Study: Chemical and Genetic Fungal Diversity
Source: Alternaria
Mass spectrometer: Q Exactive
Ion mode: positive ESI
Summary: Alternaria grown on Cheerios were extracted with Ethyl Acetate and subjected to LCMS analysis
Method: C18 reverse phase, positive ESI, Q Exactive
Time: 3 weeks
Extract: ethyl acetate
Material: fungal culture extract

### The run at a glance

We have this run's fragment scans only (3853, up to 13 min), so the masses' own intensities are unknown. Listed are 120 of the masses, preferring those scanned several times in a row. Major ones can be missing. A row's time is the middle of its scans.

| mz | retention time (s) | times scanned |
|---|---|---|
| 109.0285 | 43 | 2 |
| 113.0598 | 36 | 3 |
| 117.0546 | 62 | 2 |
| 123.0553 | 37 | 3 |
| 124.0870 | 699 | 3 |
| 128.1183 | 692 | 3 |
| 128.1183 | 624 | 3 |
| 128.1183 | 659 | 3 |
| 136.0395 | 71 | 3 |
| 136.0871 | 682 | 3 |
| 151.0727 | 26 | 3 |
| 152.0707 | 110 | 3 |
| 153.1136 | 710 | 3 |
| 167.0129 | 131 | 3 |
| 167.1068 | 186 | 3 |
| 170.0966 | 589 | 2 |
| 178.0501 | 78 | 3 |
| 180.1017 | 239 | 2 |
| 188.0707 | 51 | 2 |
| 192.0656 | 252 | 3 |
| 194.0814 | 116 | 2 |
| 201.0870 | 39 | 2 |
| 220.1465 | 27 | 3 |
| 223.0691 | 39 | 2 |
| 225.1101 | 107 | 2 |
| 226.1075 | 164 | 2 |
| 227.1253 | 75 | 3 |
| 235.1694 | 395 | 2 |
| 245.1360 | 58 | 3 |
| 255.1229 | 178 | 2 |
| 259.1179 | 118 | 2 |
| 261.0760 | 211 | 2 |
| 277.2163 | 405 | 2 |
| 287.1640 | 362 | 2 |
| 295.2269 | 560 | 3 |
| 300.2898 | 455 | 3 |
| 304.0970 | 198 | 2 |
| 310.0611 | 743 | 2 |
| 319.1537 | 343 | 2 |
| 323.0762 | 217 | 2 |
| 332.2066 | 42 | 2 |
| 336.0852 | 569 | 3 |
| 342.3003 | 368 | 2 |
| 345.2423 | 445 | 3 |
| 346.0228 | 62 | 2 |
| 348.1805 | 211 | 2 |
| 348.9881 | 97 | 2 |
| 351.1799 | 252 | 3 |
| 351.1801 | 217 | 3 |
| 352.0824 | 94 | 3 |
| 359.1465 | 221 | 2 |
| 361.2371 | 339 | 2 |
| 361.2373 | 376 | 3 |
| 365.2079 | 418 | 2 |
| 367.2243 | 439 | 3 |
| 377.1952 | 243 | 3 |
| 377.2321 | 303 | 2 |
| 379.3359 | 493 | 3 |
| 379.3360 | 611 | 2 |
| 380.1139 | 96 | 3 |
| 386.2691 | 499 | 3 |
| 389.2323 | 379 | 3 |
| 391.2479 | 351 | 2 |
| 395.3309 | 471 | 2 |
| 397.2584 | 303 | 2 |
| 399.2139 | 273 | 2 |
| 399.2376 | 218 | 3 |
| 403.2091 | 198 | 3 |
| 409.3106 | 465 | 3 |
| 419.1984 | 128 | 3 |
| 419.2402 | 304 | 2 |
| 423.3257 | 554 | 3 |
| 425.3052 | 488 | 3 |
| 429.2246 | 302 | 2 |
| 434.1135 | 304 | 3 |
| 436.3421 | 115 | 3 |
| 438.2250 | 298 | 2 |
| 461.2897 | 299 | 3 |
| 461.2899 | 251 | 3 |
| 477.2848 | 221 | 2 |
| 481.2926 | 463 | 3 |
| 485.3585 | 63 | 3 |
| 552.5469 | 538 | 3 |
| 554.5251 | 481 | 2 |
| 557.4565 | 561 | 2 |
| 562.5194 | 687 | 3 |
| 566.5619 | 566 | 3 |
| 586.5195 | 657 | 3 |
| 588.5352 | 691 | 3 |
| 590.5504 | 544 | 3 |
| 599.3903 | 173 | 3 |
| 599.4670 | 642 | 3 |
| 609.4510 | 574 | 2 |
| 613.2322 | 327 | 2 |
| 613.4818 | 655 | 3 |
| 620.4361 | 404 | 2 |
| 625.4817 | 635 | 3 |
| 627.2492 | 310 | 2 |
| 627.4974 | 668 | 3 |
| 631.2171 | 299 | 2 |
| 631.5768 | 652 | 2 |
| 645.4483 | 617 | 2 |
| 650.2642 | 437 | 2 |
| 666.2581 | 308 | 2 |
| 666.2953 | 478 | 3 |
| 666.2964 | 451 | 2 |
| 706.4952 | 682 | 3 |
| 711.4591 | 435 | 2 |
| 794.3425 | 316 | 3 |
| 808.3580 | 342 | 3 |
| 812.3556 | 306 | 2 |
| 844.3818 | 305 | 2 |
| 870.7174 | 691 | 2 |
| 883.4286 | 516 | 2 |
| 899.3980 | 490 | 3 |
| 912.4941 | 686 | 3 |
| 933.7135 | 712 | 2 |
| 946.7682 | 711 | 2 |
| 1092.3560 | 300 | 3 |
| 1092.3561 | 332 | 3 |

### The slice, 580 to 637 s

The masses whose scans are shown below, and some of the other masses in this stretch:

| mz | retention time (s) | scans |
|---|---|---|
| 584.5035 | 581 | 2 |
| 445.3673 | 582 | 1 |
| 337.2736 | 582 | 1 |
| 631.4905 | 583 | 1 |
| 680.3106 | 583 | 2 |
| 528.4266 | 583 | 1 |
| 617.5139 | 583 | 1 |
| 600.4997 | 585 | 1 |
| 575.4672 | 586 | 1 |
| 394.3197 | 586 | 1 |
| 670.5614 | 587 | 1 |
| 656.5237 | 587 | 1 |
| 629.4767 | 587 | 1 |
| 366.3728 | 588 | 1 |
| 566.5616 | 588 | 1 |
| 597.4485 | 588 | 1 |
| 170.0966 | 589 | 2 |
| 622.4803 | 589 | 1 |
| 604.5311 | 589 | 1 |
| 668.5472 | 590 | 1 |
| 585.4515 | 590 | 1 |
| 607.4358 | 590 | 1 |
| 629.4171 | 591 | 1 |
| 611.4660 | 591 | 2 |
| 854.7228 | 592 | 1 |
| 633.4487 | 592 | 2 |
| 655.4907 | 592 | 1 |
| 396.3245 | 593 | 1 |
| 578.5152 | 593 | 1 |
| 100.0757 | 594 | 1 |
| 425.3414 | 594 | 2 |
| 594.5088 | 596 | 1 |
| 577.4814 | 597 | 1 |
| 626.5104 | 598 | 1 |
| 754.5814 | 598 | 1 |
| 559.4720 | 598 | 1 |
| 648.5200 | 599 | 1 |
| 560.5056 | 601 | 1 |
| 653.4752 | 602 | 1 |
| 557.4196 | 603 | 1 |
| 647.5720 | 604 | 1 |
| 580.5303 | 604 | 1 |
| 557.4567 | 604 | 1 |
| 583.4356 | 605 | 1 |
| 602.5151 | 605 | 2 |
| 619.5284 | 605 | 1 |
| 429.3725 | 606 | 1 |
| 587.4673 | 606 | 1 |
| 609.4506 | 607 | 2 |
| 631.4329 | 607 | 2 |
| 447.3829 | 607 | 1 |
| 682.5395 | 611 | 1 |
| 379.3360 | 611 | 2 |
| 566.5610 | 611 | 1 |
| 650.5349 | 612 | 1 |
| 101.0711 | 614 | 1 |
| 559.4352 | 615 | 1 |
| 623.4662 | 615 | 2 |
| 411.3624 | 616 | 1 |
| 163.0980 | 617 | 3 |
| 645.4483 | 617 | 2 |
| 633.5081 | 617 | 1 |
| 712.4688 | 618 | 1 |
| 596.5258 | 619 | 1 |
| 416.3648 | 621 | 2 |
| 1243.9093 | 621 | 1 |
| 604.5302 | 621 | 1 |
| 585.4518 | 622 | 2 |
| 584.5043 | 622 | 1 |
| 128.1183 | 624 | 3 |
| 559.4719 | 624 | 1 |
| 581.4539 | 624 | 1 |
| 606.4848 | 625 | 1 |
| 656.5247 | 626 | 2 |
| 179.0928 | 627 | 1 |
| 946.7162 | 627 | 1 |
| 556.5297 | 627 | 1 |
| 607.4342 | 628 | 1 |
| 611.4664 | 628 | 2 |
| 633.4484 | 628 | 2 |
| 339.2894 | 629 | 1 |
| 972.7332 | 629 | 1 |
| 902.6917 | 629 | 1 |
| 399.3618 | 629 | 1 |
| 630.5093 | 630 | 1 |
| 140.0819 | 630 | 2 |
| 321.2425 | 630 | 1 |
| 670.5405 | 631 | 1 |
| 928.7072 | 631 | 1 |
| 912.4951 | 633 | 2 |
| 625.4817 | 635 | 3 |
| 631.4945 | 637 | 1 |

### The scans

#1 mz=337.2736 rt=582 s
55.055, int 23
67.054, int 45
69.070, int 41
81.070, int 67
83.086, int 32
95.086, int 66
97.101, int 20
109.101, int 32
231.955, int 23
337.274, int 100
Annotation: Tentatively the lipid MG 18:2 (C21H38O4, [M+H-H2O]+).
Peaks:
- 55.055: C4H7+
- 67.054: C5H7+
- 69.070: C5H9+
- 81.070: C6H9+
- 83.086: C6H11+
- 95.086: C7H11+
- 97.101: C7H13+
- 109.101: C8H13+
- 337.274: precursor

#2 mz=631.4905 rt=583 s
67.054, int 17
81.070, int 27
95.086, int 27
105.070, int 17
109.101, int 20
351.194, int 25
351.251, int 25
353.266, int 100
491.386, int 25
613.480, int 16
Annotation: Tentative composition C37H68NaO6+.
Peaks:
- 67.054: C5H7+
- 81.070: C6H9+
- 95.086: C7H11+
- 105.070: C8H9+
- 109.101: C8H13+
- 351.251: C19H36NaO4+
- 353.266: C19H38NaO4+
- 613.480: C37H66NaO5+ (loss of H2O)

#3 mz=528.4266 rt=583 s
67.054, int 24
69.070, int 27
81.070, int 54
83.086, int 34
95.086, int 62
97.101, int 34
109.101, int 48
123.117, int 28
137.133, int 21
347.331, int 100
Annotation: C30H58NO6+; most likely C30H54O6 as [M+NH4]+. No structure assigned.
Peaks:
- 67.054: C5H7+
- 69.070: C5H9+
- 81.070: C6H9+
- 83.086: C6H11+
- 95.086: C7H11+
- 97.101: C7H13+
- 109.101: C8H13+
- 123.117: C9H15+
- 137.133: C10H17+
- 347.331: C24H43O+

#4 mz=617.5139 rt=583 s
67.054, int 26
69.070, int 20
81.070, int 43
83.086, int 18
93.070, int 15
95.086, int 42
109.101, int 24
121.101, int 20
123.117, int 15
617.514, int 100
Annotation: Tentative composition C39H69O5+.
Peaks:
- 67.054: C5H7+
- 69.070: C5H9+
- 81.070: C6H9+
- 83.086: C6H11+
- 93.070: C7H9+
- 95.086: C7H11+
- 109.101: C8H13+
- 123.117: C9H15+
- 617.514: precursor

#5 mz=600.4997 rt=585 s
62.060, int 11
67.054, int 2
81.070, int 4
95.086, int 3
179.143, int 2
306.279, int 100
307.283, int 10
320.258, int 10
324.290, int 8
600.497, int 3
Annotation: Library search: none. Tentative formulas, best first: C38H66NO4+, score 0.73. Under C38H66NO4+: fragment formulas: 324.290 C20H38NO2+, 320.258 C20H34NO2+, 306.279 C20H36NO+.

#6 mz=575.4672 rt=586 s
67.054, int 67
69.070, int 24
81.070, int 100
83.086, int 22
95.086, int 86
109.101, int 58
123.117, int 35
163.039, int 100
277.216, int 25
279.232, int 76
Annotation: Tentative composition C36H63O5+. This scan alone may not settle the call.
Peaks:
- 67.054: C5H7+
- 69.070: C5H9+
- 81.070: C6H9+
- 83.086: C6H11+
- 95.086: C7H11+
- 109.101: C8H13+
- 123.117: C9H15+
- 163.039: C9H7O3+
- 277.216: C18H29O2+
- 279.232: C18H31O2+

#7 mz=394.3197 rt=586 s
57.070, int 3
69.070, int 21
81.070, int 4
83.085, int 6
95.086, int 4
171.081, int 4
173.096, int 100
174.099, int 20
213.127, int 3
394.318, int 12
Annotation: Composition C28H41O+; not identified further. The selected precursor is its M+1 isotope peak.

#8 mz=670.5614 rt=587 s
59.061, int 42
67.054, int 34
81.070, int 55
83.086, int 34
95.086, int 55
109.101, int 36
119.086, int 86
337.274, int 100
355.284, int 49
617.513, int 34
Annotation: C39H76NO7+; most likely C39H72O7 as [M+NH4]+. No structure assigned.
Peaks:
- 67.054: C5H7+
- 81.070: C6H9+
- 83.086: C6H11+
- 95.086: C7H11+
- 109.101: C8H13+
- 119.086: C9H11+
- 337.274: C21H37O3+
- 355.284: C21H39O4+
- 617.513: C39H69O5+ (loss of 2 H2O + NH3)

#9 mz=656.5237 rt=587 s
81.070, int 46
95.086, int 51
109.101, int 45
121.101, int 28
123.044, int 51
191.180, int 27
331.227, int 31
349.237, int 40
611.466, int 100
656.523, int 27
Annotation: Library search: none. No confident formula. Mass differences fit C2H7N to 611.466. By mass alone: 123.044 C7H7O2+, 109.101 C8H13+, 95.086 C7H11+, 81.070 C6H9+.

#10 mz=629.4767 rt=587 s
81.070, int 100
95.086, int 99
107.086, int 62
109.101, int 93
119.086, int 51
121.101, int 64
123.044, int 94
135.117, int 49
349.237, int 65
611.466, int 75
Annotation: Composition C39H65O6+; not identified further. This scan alone may not settle the call.
Peaks:
- 81.070: C6H9+
- 95.086: C7H11+
- 107.086: C8H11+
- 109.101: C8H13+
- 119.086: C9H11+
- 123.044: C7H7O2+
- 135.117: C10H15+
- 349.237: C21H33O4+
- 611.466: C39H63O5+ (loss of H2O)

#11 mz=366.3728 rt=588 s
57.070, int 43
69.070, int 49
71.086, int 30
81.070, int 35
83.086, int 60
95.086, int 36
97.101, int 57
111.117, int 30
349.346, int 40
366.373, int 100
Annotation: C24H48NO+; most likely C24H47NO as [M+H]+. No structure assigned. Class: Fatty Acyls.
Peaks:
- 57.070: C4H9+
- 69.070: C5H9+
- 71.086: C5H11+
- 81.070: C6H9+
- 83.086: C6H11+
- 95.086: C7H11+
- 97.101: C7H13+
- 111.117: C8H15+
- 349.346: C24H45O+ (loss of NH3)
- 366.373: precursor

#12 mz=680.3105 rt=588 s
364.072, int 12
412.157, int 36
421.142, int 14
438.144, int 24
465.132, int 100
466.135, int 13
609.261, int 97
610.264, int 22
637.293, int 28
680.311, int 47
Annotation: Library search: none. No confident formula.

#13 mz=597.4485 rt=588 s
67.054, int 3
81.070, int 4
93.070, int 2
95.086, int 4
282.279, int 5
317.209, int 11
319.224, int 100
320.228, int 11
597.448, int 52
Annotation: Tentative composition C36H62NaO5+. This scan alone may not settle the call.
Peaks:
- 317.209: C18H30NaO3+
- 319.224: C18H32NaO3+
- 597.448: precursor

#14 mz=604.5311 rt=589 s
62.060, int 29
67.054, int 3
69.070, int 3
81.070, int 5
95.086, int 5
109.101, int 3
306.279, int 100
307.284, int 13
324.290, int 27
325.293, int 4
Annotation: Tentative composition C38H70NO4+. This ion alone may not settle the call.
Peaks:
- 62.060: C2H8NO+
- 81.070: C6H9+
- 95.086: C7H11+
- 306.279: C20H36NO+
- 324.290: C20H38NO2+

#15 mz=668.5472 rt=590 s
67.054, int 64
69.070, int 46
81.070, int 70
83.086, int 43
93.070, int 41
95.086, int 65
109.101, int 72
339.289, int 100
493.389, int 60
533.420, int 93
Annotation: Tentative composition C39H74NO7+.
Peaks:
- 67.054: C5H7+
- 69.070: C5H9+
- 81.070: C6H9+
- 83.086: C6H11+
- 93.070: C7H9+
- 95.086: C7H11+
- 109.101: C8H13+
- 339.289: C21H39O3+
- 493.389: C30H53O5+

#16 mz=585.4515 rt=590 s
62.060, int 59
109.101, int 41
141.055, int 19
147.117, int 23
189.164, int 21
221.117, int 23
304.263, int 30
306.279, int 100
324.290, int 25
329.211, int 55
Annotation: C37H61O5+; most likely C37H60O5 as [M+H]+. No structure assigned.
Peaks:
- 109.101: C8H13+
- 141.055: C7H9O3+
- 147.117: C11H15+
- 189.164: C14H21+
- 221.117: C13H17O3+
- 329.211: C21H29O3+

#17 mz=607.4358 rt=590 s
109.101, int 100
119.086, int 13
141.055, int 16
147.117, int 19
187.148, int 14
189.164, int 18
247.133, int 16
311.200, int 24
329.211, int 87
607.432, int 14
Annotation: Comes out with scan 16, and together they fit one molecule, C37H60O5, as [M+H]+ there and [M+Na]+ here. That would make the ion C37H60NaO5+.
Peaks:
- 109.101: C8H13+
- 119.086: C9H11+
- 141.055: C7H9O3+
- 147.117: C11H15+
- 187.148: C14H19+
- 189.164: C14H21+
- 247.133: C15H19O3+
- 311.200: C21H27O2+
- 329.211: C21H29O3+
- 607.432: precursor

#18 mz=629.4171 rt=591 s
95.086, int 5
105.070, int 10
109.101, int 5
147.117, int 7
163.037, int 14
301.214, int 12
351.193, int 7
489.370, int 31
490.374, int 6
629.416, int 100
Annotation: Elutes with scan 16, and together they fit one molecule, C37H60O5, as [M+H]+ there and [M+2Na-H]+ here. Without that clue: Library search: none. No confident formula. By mass alone: 147.117 C11H15+, 109.101 C8H13+, 105.070 C8H9+, 95.086 C7H11+.

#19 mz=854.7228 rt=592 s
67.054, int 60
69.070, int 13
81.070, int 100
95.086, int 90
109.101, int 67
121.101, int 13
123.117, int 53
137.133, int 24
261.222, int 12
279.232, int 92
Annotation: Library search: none. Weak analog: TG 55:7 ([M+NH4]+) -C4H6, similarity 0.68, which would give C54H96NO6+. No confident formula. By mass alone: 137.133 C10H17+, 123.117 C9H15+, 109.101 C8H13+, 95.086 C7H11+, 81.070 C6H9+, 69.070 C5H9+, 67.054 C5H7+.

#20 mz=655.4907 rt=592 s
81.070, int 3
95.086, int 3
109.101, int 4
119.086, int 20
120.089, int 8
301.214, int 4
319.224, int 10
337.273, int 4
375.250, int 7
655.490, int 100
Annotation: Tentative composition C39H68NaO6+.
Peaks:
- 81.070: C6H9+
- 95.086: C7H11+
- 109.101: C8H13+
- 119.086: C9H11+
- 301.214: C18H30NaO2+
- 319.224: C18H32NaO3+
- 337.273: C21H37O3+
- 375.250: C21H36NaO4+
- 655.490: precursor

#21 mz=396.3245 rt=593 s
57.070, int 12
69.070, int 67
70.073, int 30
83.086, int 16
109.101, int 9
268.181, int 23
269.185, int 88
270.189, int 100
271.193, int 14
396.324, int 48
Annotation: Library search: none. No confident formula. By mass alone: 109.101 C8H13+, 83.086 C6H11+, 69.070 C5H9+, 57.070 C4H9+.

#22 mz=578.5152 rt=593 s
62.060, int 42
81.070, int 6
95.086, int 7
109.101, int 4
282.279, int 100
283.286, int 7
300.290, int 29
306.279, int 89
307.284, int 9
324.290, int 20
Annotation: Tentative composition C36H68NO4+. This scan alone may not settle the call.
Peaks:
- 62.060: C2H8NO+
- 81.070: C6H9+
- 95.086: C7H11+
- 109.101: C8H13+
- 282.279: C18H36NO+
- 300.290: C18H38NO2+
- 306.279: C20H36NO+
- 324.290: C20H38NO2+

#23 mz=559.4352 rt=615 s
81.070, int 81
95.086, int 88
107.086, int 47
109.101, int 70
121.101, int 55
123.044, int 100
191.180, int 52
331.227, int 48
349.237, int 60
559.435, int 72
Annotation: Composition C35H59O5+; not identified further.
Peaks:
- 81.070: C6H9+
- 95.086: C7H11+
- 107.086: C8H11+
- 109.101: C8H13+
- 123.044: C7H7O2+
- 191.180: C14H23+
- 331.227: C21H31O3+
- 349.237: C21H33O4+
- 559.435: precursor

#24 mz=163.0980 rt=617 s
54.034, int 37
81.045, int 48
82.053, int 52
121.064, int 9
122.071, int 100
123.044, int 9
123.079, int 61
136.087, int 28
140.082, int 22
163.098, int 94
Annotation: Composition C8H11N4+; not identified further.
Peaks:
- 54.034: C3H4N+
- 81.045: C4H5N2+ (loss of C4H6N2)
- 122.071: C6H8N3+ (loss of C2H3N)
- 123.079: C6H9N3+•
- 136.087: C7H10N3+ (loss of HCN)
- 163.098: precursor

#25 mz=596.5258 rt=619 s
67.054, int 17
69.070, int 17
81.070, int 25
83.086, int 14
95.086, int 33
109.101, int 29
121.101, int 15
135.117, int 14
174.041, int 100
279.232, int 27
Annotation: Composition C36H70NO5+; not identified further. Class: Fatty Acyls.
Peaks:
- 67.054: C5H7+
- 69.070: C5H9+
- 81.070: C6H9+
- 83.086: C6H11+
- 95.086: C7H11+
- 109.101: C8H13+
- 135.117: C10H15+
- 174.041: C6H8NO5+
- 279.232: C18H31O2+

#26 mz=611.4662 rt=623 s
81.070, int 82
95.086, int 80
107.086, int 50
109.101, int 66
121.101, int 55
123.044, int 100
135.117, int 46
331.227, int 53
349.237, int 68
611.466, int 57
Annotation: Tentative composition C39H63O5+. This ion alone may not settle the call.
Peaks:
- 81.070: C6H9+
- 95.086: C7H11+
- 107.086: C8H11+
- 109.101: C8H13+
- 123.044: C7H7O2+
- 135.117: C10H15+
- 331.227: C21H31O3+
- 349.237: C21H33O4+
- 611.466: precursor

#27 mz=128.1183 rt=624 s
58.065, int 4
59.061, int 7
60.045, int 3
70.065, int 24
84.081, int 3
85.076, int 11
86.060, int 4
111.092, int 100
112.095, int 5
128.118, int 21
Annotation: Composition C6H14N3+; not identified further.
Candidates for C6H13N3 [M+H]+, with the chance of each:
- 0.10 2-(2-methyl-4,5-dihydroimidazol-1-yl)ethanamine, CC1=NCCN1CCN
- 0.90 something else
Peaks:
- 59.061: C2H7N2+ (loss of C4H7N)
- 70.065: C4H8N+ (loss of C2H6N2)
- 85.076: C4H9N2+ (loss of C2H5N)
- 111.092: C6H11N2+ (loss of NH3)
- 128.118: precursor

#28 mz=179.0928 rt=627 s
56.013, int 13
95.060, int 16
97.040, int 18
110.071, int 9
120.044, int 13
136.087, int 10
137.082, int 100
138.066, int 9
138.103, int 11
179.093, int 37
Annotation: Composition C8H11N4O+; not identified further.
Peaks:
- 56.013: C2H2NO+
- 95.060: C5H7N2+ (loss of C3H4N2O)
- 97.040: C4H5N2O+ (loss of C4H6N2)
- 110.071: C5H8N3+ (loss of C3H3NO)
- 120.044: C7H6NO+ (loss of CH5N3)
- 136.087: C7H10N3+ (loss of HNCO)
- 137.082: C6H9N4+ (loss of C2H2O)
- 138.066: C6H8N3O+ (loss of C2H3N)
- 179.093: precursor

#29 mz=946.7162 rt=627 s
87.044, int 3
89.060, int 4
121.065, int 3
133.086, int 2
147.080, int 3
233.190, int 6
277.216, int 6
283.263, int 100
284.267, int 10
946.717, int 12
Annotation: C52H100NO13+; most likely C52H96O13 as [M+NH4]+. No structure assigned. Class: Benzene and substituted derivatives.
Candidates for C52H96O13 [M+NH4]+, with the chance of each:
- 0.47 CCCCCCCCCCCCCCCC(=O)OCCOCCOCCOCCOCCOCCOCCOCCOCCOCCOCCOc1ccc(CCCCCCCC)cc1
- 0.53 something else
Peaks:
- 233.190: C16H25O+
- 277.216: C18H29O2+
- 283.263: C18H35O2+
- 946.717: precursor

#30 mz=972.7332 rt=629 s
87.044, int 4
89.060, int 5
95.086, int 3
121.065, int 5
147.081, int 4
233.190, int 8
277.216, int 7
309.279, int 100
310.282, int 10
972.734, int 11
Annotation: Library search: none. No confident formula. By mass alone: 121.065 C8H9O+, 89.060 C4H9O2+.

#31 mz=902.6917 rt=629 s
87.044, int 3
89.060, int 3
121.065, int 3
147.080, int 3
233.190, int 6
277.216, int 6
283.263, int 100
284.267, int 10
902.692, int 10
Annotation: [M+NH4]+ of C50H92O12; a weak lead is CCCCCCCCCCCCCCCC(=O)OCCOCCOCCOCCOCCOCCOCCOCCOCCOCCOc1ccc(CCCCCCCC)cc1 or something close to it.
Peaks:
- 233.190: C16H25O+
- 277.216: C18H29O2+
- 283.263: C18H35O2+
- 902.692: precursor

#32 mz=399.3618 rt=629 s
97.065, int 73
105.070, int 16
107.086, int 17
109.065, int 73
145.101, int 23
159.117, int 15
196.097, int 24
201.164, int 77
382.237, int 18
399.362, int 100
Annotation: Composition C28H47O+; not identified further. Class: Steroids and steroid derivatives.
Peaks:
- 97.065: C6H9O+
- 105.070: C8H9+
- 107.086: C8H11+
- 109.065: C7H9O+
- 145.101: C11H13+
- 159.117: C12H15+
- 201.164: C15H21+
- 399.362: precursor

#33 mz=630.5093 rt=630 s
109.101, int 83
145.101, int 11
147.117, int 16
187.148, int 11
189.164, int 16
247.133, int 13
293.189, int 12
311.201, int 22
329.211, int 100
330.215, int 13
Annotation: C39H68NO5+; most likely C39H64O5 as [M+NH4]+. No structure assigned.
Peaks:
- 109.101: C8H13+
- 145.101: C11H13+
- 147.117: C11H15+
- 187.148: C14H19+
- 189.164: C14H21+
- 247.133: C15H19O3+
- 293.189: C21H25O+
- 311.201: C21H27O2+
- 329.211: C21H29O3+

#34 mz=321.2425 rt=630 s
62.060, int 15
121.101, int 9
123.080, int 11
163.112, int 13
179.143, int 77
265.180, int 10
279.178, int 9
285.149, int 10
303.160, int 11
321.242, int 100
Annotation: Composition C20H33O3+; not identified further.
Peaks:
- 123.080: C8H11O+
- 163.112: C11H15O+
- 179.143: C12H19O+
- 265.180: C16H25O3+ (loss of C4H8)
- 321.242: precursor

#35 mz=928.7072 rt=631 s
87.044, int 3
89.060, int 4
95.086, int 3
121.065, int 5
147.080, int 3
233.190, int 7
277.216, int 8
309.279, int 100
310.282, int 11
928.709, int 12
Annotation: Tentative composition C52H98NO12+. This ion alone may not settle the call.
Peaks:
- 121.065: C8H9O+
- 233.190: C16H25O+
- 277.216: C18H29O2+
- 309.279: C20H37O2+
- 928.709: precursor

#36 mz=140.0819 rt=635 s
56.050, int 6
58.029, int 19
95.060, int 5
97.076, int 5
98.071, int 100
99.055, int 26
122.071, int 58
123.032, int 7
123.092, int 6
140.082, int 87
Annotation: Composition C6H10N3O+; not identified further.
Peaks:
- 56.050: C3H6N+ (loss of C3H4N2O)
- 58.029: C2H4NO+ (loss of C4H6N2)
- 95.060: C5H7N2+ (loss of CH3NO)
- 97.076: C5H9N2+ (loss of HNCO)
- 98.071: C4H8N3+ (loss of C2H2O)
- 99.055: C4H7N2O+ (loss of C2H3N)
- 122.071: C6H8N3+ (loss of H2O)
- 140.082: precursor

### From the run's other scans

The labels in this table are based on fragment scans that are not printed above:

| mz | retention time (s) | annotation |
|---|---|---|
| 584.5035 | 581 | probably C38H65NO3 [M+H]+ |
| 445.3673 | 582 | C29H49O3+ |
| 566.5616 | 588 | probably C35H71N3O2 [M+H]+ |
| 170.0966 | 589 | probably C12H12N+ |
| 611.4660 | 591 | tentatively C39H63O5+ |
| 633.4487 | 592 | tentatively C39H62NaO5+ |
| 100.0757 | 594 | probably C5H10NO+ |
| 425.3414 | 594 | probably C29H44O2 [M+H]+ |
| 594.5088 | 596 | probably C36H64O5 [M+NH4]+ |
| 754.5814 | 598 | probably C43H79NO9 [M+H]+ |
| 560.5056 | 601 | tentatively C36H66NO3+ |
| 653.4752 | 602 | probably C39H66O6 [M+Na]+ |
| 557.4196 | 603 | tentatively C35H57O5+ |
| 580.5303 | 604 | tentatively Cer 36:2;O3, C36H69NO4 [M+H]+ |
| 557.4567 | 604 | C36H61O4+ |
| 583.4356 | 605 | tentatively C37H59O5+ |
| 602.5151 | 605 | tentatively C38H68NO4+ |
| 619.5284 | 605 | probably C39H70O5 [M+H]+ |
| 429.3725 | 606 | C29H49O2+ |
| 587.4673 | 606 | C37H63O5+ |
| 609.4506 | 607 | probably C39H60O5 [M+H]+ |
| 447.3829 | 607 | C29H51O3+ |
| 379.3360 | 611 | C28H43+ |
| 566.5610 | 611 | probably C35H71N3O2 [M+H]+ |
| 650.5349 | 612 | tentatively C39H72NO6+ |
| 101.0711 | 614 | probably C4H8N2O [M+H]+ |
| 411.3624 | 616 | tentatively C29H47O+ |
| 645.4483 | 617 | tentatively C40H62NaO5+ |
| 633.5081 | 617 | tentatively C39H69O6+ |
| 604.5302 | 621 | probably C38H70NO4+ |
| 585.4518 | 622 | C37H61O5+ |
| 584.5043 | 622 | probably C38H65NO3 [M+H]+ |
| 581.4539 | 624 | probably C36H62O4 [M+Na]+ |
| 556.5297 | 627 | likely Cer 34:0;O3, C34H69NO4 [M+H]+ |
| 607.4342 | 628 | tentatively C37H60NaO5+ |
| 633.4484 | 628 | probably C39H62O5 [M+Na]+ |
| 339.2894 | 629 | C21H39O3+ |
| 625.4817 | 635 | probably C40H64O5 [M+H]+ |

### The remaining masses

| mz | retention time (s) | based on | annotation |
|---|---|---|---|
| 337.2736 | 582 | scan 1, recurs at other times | tentatively MG 18:2, C21H38O4 [M+H-H2O]+ (perhaps background, or a peak's tail) |
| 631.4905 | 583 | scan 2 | tentatively C37H68NaO6+ |
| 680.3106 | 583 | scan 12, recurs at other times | not assigned (perhaps background, or a peak's tail) |
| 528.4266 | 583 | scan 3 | probably C30H54O6 [M+NH4]+ |
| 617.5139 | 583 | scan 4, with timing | probably [M+H-2H2O]+ of the molecule that gives 670.5614 (C39H72O7) |
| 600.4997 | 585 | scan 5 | not assigned |
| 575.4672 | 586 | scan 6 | tentatively C36H63O5+ |
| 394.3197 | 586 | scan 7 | perhaps an isotope peak of C28H41O+ |
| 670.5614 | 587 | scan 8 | probably C39H72O7 [M+NH4]+ |
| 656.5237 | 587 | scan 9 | not assigned |
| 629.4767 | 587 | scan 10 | probably C39H65O6+ |
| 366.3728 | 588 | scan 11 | probably C24H47NO [M+H]+ |
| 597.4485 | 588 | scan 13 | tentatively C36H62NaO5+ |
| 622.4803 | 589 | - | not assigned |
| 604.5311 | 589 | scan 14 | tentatively C38H70NO4+ |
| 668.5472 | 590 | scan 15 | tentatively C39H74NO7+ |
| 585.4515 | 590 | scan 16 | probably C37H60O5 [M+H]+ |
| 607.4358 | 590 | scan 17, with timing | probably [M+Na]+ of the molecule that gives 585.4515 (C37H60O5) |
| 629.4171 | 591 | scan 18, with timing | probably [M+2Na-H]+ of the molecule that gives 585.4515 (C37H60O5) |
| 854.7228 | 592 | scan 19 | not assigned |
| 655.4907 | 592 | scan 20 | tentatively C39H68NaO6+ |
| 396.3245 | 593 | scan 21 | not assigned |
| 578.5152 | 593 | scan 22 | tentatively C36H68NO4+ |
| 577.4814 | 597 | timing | probably [M+H]+ of the molecule that gives 594.5088 (C36H64O5) |
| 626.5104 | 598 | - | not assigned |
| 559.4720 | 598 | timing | probably [M+H-H2O]+ of the molecule that gives 594.5088 (C36H64O5) |
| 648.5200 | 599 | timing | probably [M+NH4]+ of the molecule that gives 653.4752 (C39H66O6) |
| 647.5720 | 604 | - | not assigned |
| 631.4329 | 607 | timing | probably [M+Na]+ of the molecule that gives 609.4506 (C39H60O5) |
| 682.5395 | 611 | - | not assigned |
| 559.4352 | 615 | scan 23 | C35H59O5+ |
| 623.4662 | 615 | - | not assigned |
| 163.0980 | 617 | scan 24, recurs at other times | C8H11N4+ (perhaps background, or a peak's tail) |
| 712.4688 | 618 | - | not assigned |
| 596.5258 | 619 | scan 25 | C36H70NO5+ |
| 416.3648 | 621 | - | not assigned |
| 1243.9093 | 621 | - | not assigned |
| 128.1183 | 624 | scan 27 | C6H14N3+ |
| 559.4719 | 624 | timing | probably [M+H]+ of the molecule that gives 581.4539 (C36H62O4) |
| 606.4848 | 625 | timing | probably [M+Na]+ of the molecule that gives 584.5043 (C38H65NO3) |
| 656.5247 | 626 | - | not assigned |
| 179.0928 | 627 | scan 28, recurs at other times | C8H11N4O+ (perhaps background, or a peak's tail) |
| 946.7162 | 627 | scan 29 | probably C52H96O13 [M+NH4]+ |
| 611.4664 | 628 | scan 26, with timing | probably [M+H]+ of the molecule that gives 633.4484 (C39H62O5) |
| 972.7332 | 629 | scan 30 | not assigned |
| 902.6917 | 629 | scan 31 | tentatively CCCCCCCCCCCCCCCC(=O)OCCOCCOCCOCCOCCOCCOCCOCCOCCOCCOc1ccc(CCCCCCCC)cc1 or an isomer, C50H92O12 [M+NH4]+, usually a lab contaminant |
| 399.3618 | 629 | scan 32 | C28H47O+ |
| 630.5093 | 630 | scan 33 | probably C39H64O5 [M+NH4]+ |
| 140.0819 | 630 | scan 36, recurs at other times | C6H10N3O+ (perhaps background, or a peak's tail) |
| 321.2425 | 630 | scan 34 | C20H33O3+ |
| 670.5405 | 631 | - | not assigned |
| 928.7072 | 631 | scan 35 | tentatively C52H98NO12+ |
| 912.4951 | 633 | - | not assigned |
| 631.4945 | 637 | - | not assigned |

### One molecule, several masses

- At 587 s, 2 masses probably come from one molecule, C39H72O7: 670.5614 [M+NH4]+ and 617.5139 [M+H-2H2O]+.
- At 590 s, 3 masses probably come from one molecule, C37H60O5: 585.4515 [M+H]+, 607.4358 [M+Na]+ and 629.4171 [M+2Na-H]+.
- At 596 s, 3 masses probably come from one molecule, C36H64O5: 594.5088 [M+NH4]+, 577.4814 [M+H]+ and 559.4720 [M+H-H2O]+.
- At 602 s, 2 masses probably come from one molecule, C39H66O6: 653.4752 [M+Na]+ and 648.5200 [M+NH4]+.
- At 607 s, 2 masses probably come from one molecule, C39H60O5: 609.4506 [M+H]+ and 631.4329 [M+Na]+.
- At 622 s, 2 masses probably come from one molecule, C38H65NO3: 584.5043 [M+H]+ and 606.4848 [M+Na]+.
- At 624 s, 2 masses probably come from one molecule, C36H62O4: 581.4539 [M+Na]+ and 559.4719 [M+H]+.
- At 628 s, 2 masses probably come from one molecule, C39H62O5: 633.4484 [M+Na]+ and 611.4664 [M+H]+.